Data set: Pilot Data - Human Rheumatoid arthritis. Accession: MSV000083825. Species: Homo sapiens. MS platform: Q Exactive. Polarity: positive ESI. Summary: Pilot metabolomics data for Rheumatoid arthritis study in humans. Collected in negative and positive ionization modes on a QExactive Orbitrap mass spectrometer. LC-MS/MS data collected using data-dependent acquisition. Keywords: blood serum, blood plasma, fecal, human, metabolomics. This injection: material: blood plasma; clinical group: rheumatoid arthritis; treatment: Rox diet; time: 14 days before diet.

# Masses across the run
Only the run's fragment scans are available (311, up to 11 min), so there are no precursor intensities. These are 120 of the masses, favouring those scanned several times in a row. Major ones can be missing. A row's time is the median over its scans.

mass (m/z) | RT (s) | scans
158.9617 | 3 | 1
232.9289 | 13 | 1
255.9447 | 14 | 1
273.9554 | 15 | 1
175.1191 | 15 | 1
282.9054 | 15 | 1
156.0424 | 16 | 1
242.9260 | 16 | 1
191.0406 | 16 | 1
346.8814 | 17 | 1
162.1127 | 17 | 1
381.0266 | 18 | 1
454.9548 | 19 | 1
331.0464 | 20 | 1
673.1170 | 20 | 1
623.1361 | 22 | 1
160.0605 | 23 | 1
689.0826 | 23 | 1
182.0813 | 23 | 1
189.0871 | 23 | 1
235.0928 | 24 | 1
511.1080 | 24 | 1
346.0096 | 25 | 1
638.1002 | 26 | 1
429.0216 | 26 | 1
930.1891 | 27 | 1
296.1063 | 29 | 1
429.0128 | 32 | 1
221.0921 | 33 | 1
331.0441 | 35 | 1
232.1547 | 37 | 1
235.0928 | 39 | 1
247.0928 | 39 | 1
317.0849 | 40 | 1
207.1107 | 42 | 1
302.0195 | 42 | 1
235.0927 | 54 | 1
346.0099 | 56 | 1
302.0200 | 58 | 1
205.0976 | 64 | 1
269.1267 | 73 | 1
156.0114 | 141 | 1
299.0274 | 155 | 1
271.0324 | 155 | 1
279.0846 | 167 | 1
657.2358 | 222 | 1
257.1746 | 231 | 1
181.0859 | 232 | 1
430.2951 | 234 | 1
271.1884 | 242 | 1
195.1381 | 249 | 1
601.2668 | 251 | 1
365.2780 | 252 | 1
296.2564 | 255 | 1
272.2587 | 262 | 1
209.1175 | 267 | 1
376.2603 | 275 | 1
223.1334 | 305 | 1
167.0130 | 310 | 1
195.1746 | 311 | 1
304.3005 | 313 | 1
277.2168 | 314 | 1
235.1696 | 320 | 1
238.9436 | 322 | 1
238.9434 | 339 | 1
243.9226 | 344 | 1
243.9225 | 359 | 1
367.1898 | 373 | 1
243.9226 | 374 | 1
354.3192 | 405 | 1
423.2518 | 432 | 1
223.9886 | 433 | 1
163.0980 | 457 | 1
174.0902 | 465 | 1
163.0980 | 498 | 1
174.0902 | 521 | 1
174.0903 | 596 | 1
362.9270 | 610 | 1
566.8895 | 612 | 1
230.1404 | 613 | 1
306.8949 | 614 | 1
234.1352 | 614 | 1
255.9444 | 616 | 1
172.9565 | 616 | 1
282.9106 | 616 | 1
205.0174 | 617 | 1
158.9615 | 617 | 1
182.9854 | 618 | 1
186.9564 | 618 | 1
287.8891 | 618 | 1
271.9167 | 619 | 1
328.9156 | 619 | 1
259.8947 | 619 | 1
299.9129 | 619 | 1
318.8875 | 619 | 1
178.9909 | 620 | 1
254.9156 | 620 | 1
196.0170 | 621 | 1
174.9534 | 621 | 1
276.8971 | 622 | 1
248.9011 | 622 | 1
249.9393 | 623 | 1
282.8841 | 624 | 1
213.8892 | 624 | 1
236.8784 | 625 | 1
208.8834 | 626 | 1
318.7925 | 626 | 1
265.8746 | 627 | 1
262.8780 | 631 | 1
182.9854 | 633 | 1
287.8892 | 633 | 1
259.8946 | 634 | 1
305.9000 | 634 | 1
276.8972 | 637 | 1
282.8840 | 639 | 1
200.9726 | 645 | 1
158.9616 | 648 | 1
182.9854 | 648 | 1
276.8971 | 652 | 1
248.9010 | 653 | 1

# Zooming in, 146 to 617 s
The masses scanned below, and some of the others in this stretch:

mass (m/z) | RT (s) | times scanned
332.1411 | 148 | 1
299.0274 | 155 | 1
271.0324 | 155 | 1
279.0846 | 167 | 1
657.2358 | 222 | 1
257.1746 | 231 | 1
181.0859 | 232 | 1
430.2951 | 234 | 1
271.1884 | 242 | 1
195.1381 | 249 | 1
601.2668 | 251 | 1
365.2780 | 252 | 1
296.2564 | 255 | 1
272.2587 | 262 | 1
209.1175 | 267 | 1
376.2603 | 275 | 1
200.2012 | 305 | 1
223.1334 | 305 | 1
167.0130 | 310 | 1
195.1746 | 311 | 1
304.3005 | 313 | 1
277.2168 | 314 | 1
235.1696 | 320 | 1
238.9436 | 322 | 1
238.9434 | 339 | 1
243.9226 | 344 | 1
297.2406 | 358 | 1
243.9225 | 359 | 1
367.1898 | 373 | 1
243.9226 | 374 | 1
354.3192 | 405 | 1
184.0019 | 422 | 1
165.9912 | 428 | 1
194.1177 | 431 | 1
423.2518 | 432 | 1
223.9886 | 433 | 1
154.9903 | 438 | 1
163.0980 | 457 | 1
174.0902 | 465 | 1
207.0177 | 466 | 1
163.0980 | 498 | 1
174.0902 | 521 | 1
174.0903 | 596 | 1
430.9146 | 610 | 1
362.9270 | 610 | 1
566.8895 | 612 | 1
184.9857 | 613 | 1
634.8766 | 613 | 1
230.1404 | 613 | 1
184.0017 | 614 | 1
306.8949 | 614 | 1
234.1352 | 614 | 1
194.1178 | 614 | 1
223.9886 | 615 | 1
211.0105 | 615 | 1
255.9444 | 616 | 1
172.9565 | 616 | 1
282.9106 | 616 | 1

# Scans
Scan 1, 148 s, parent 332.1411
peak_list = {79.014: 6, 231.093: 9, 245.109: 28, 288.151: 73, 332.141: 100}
C17H19FN3O3+; most likely C17H18FN3O3 as [M+H]+. No structure assigned. (p = 1.00).
Peaks:
  332.141 C17H19FN3O3+ (precursor)
  288.151 C16H19FN3O+ (loss of CO2)
  245.109 C14H14FN2O+ (loss of C3H5NO2)

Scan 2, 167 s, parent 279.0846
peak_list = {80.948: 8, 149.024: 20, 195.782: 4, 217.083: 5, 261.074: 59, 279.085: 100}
C12H16NaO6+; most likely C12H16O6 as [M+Na]+. No structure assigned. (p = 0.98).
Peaks:
  279.085 C12H16NaO6+ (precursor)
  261.074 C12H14NaO5+ (loss of H2O)
  149.024 C8H5O3+

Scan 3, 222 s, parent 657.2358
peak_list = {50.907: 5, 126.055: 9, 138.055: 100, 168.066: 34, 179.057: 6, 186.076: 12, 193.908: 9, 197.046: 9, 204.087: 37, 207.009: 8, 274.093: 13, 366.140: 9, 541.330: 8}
C25H41N2O18+; most likely C25H42N2O19 as [M+H-H2O]+. No structure assigned. (p = 0.96). Likely class: Organooxygen compounds.
Structure candidates for C25H42N2O19 [M+H-H2O]+, most likely first:
  Adgggg, CC(=O)NC1C(O)CC(OC2C(O)C(CO)OC(OC3C(O)C(CO)OC(O)C3NC(C)=O)C2O)(C(=O)O)OC1C(O)C(O)CO, p=10%
  beta-Galp-(1->3)-[beta-Neup5Ac-(2->6)]-GalpNAc, CC(=O)NC1C(O)CC(OCC2OC(O)C(NC(C)=O)C(OC3OC(CO)C(O)C(O)C3O)C2O)(C(=O)O)OC1C(O)C(O)CO, p=9%
  3'-SLN, CC(=O)NC1C(O)OC(CO)C(OC2OC(CO)C(O)C(OC3(C(=O)O)CC(O)C(NC(C)=O)C(C(O)C(O)CO)O3)C2O)C1O, p=8%
  CC(=O)NC1C(O)OC(COC2(C(=O)O)CC(O)C(NC(C)=O)C(C(O)C(O)CO)O2)C(OC2OC(CO)C(O)C(O)C2O)C1O, p=7%
  not listed, p=66%
Peaks:
  366.140 C14H24NO10+
  274.093 C11H16NO7+
  204.087 C8H14NO5+
  186.076 C8H12NO4+
  168.066 C8H10NO3+
  138.055 C7H8NO2+
  126.055 C6H8NO2+

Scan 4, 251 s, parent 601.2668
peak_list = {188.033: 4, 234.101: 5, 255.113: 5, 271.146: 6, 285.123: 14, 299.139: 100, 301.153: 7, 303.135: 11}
Composition C33H37N4O7+; not identified further. (p = 0.95). Likely class: Tetrapyrroles and derivatives.
Peaks:
  303.135 C16H19N2O4+
  299.139 C17H19N2O3+
  285.123 C16H17N2O3+
  255.113 C15H15N2O2+

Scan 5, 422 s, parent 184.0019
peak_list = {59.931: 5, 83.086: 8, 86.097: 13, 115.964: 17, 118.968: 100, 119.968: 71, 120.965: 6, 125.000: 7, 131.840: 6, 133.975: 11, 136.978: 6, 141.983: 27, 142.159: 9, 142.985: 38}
Reads as inorganic or metal-containing ion. (p = 0.80)

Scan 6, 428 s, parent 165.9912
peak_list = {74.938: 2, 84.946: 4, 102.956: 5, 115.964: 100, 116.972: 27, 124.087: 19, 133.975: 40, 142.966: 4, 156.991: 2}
Reads as inorganic or metal-containing ion. (p = 0.80)

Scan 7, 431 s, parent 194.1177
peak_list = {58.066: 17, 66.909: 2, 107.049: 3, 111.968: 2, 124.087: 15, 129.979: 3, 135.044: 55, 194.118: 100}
[M]+ of C11H16NO2; best candidate, uncertain: (4-carboxyphenyl)methyl-trimethylazanium, C[N+](C)(C)Cc1ccc(C(=O)O)cc1. (p = 0.57).
Structure candidates for C11H16NO2 [M]+, most likely first:
  (4-carboxyphenyl)methyl-trimethylazanium, C[N+](C)(C)Cc1ccc(C(=O)O)cc1, p=57%
  (3-carboxyphenyl)methyl-trimethylazanium, C[N+](C)(C)Cc1cccc(C(=O)O)c1, p=6%
  not listed, p=37%
Peaks:
  194.118 C11H16NO2+ (precursor)
  135.044 C8H7O2+ (loss of C3H9N)
  107.049 C7H7O+ (loss of C4H9NO)
  58.066 C3H8N+

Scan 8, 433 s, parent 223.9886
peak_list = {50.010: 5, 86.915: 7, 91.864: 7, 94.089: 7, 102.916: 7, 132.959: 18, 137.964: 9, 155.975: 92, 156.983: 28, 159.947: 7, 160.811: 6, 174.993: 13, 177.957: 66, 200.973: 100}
Reads as inorganic or metal-containing ion. (p = 0.80)

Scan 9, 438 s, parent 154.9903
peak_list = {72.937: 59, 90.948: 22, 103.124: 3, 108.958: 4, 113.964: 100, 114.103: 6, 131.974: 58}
Reads as inorganic or metal-containing ion. (p = 0.80)

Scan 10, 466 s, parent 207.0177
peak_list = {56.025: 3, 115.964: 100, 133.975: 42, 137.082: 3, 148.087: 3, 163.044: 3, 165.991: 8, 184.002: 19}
Reads as inorganic or metal-containing ion. This scan alone may not settle the call. (p = 0.78)

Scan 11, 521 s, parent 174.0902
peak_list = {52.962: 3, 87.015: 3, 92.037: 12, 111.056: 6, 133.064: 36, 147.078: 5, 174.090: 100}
Losses from the precursor: HCN to 147.078.

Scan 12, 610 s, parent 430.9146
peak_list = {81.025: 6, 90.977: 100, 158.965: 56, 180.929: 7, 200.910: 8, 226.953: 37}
Reads as salt cluster ion. (p = 0.84)

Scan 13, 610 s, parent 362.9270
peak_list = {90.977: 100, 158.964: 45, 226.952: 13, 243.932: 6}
Reads as salt cluster ion. (p = 0.94)

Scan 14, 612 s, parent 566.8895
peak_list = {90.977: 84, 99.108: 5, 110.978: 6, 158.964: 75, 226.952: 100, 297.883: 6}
Reads as salt cluster ion. (p = 0.80)

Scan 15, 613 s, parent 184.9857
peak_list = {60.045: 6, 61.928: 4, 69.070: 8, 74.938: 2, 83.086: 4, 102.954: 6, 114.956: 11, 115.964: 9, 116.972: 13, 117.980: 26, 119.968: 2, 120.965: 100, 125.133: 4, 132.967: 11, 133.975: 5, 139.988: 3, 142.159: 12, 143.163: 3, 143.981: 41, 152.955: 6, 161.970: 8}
No confident match or formula.

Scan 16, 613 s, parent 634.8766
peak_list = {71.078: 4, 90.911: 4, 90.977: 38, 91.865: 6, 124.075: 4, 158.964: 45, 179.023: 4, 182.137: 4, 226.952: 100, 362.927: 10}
Reads as salt cluster ion. (p = 0.80)

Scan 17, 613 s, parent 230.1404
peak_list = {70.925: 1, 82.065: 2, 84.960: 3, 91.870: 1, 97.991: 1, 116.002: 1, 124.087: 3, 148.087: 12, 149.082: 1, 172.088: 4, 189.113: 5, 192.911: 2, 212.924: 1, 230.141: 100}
Best ion formula, uncertain: C12H16N5+. (p = 0.66).
Peaks:
  230.141 C12H16N5+ (precursor)
  189.113 C10H13N4+ (loss of C2H3N)
  172.088 C10H10N3+ (loss of C2H6N2)
  149.082 C7H9N4+ (loss of C5H7N)
  148.087 C8H10N3+ (loss of C4H6N2)
  124.087 C6H10N3+
  82.065 C5H8N+

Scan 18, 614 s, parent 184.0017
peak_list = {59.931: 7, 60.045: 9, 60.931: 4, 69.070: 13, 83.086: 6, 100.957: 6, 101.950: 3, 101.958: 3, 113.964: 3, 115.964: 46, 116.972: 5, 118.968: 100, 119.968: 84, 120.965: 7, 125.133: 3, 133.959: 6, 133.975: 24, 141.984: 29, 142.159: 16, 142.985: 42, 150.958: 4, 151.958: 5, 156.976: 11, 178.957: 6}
Reads as inorganic or metal-containing ion. (p = 0.80)

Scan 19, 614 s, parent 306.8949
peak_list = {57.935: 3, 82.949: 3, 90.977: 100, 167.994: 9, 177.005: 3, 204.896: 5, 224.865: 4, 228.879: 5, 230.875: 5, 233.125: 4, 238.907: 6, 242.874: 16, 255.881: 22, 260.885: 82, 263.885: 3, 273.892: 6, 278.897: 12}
Reads as inorganic or metal-containing ion. (p = 0.80)

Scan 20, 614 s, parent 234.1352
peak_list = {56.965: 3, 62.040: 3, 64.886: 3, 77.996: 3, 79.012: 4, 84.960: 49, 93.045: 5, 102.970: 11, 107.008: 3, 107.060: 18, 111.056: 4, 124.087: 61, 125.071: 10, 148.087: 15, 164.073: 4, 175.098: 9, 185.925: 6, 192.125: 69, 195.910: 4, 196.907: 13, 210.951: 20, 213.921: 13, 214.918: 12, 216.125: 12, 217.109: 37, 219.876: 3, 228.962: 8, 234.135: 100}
Best ion formula, uncertain: C11H16N5O+. The call may need more than this one scan. (p = 0.81).
Peaks:
  234.135 C11H16N5O+ (precursor)
  217.109 C11H13N4O+ (loss of NH3)
  216.125 C11H14N5+ (loss of H2O)
  192.125 C9H14N5+ (loss of C2H2O)
  175.098 C9H11N4+ (loss of C2H5NO)
  148.087 C8H10N3+ (loss of C3H6N2O)
  125.071 C6H9N2O+
  124.087 C6H10N3+
  111.056 C5H7N2O+
  107.060 C6H7N2+
  93.045 C5H5N2+

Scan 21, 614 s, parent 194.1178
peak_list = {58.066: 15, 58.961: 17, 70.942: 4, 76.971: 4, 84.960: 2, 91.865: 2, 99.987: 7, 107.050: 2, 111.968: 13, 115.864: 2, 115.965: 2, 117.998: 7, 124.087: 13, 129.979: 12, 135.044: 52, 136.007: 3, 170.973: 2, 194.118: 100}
Composition C11H16NO2+; not identified further.

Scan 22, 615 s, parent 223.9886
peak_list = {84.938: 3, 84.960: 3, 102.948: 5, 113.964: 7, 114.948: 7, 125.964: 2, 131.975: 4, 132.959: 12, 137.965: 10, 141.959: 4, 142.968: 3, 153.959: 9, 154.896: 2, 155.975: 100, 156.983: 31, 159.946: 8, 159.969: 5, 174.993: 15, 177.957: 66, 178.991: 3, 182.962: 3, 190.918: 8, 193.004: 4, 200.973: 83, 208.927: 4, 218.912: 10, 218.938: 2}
Reads as inorganic or metal-containing ion. (p = 0.80)

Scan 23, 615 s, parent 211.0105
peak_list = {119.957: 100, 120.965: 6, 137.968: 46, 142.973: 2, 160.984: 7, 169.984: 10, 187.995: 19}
Reads as inorganic or metal-containing ion. (p = 0.80)

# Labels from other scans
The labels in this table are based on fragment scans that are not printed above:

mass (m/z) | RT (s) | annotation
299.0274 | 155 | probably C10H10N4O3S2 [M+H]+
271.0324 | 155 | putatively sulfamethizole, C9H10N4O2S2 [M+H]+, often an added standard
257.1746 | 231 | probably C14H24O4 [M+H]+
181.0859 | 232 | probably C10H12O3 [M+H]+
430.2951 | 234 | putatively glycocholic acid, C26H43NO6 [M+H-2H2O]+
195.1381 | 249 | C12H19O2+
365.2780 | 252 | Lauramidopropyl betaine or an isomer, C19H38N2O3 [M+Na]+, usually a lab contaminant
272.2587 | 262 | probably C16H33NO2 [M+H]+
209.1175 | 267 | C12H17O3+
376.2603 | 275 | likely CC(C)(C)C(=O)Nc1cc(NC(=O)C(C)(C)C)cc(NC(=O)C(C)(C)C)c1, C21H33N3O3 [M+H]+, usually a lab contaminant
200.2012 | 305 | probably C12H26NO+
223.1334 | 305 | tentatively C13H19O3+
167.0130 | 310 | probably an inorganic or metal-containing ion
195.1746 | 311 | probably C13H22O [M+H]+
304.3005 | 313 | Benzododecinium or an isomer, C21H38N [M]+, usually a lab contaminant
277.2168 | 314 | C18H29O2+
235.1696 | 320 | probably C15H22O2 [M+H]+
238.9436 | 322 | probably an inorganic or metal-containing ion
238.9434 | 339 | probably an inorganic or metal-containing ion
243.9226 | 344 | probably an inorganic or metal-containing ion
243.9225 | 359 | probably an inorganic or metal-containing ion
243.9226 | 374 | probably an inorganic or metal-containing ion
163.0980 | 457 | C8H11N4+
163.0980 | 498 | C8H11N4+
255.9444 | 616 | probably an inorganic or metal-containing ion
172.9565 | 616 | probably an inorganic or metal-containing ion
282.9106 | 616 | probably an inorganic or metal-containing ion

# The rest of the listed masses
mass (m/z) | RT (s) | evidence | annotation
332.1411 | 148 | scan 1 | probably C17H18FN3O3 [M+H]+
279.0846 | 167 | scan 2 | probably C12H16O6 [M+Na]+
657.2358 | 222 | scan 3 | probably C25H42N2O19 [M+H-H2O]+
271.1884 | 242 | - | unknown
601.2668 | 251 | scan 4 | C33H37N4O7+
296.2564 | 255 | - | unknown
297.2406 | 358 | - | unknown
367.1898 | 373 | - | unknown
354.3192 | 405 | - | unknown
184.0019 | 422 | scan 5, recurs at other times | probably an inorganic or metal-containing ion (perhaps background, or a peak's tail)
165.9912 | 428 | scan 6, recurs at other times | probably an inorganic or metal-containing ion (perhaps background, or a peak's tail)
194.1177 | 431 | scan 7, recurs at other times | tentatively (4-carboxyphenyl)methyl-trimethylazanium, C11H16NO2 [M]+, usually a lab contaminant (perhaps background, or a peak's tail)
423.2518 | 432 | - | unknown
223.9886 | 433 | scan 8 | probably an inorganic or metal-containing ion
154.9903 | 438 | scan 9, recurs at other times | probably an inorganic or metal-containing ion (perhaps background, or a peak's tail)
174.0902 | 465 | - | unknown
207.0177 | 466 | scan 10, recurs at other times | probably an inorganic or metal-containing ion (perhaps background, or a peak's tail)
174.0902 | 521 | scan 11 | unknown
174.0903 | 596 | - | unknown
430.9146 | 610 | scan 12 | probably a salt cluster ion
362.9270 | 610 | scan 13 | probably a salt cluster ion
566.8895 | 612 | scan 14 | probably a salt cluster ion
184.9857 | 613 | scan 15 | unknown
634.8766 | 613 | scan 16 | probably a salt cluster ion
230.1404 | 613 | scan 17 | tentatively C12H16N5+
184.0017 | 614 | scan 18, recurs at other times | probably an inorganic or metal-containing ion (perhaps background, or a peak's tail)
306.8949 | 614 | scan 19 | probably an inorganic or metal-containing ion
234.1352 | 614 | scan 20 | tentatively C11H16N5O+
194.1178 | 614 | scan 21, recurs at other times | probably C11H16NO2+ (perhaps background, or a peak's tail)
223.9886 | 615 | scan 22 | probably an inorganic or metal-containing ion
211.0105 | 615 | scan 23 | probably an inorganic or metal-containing ion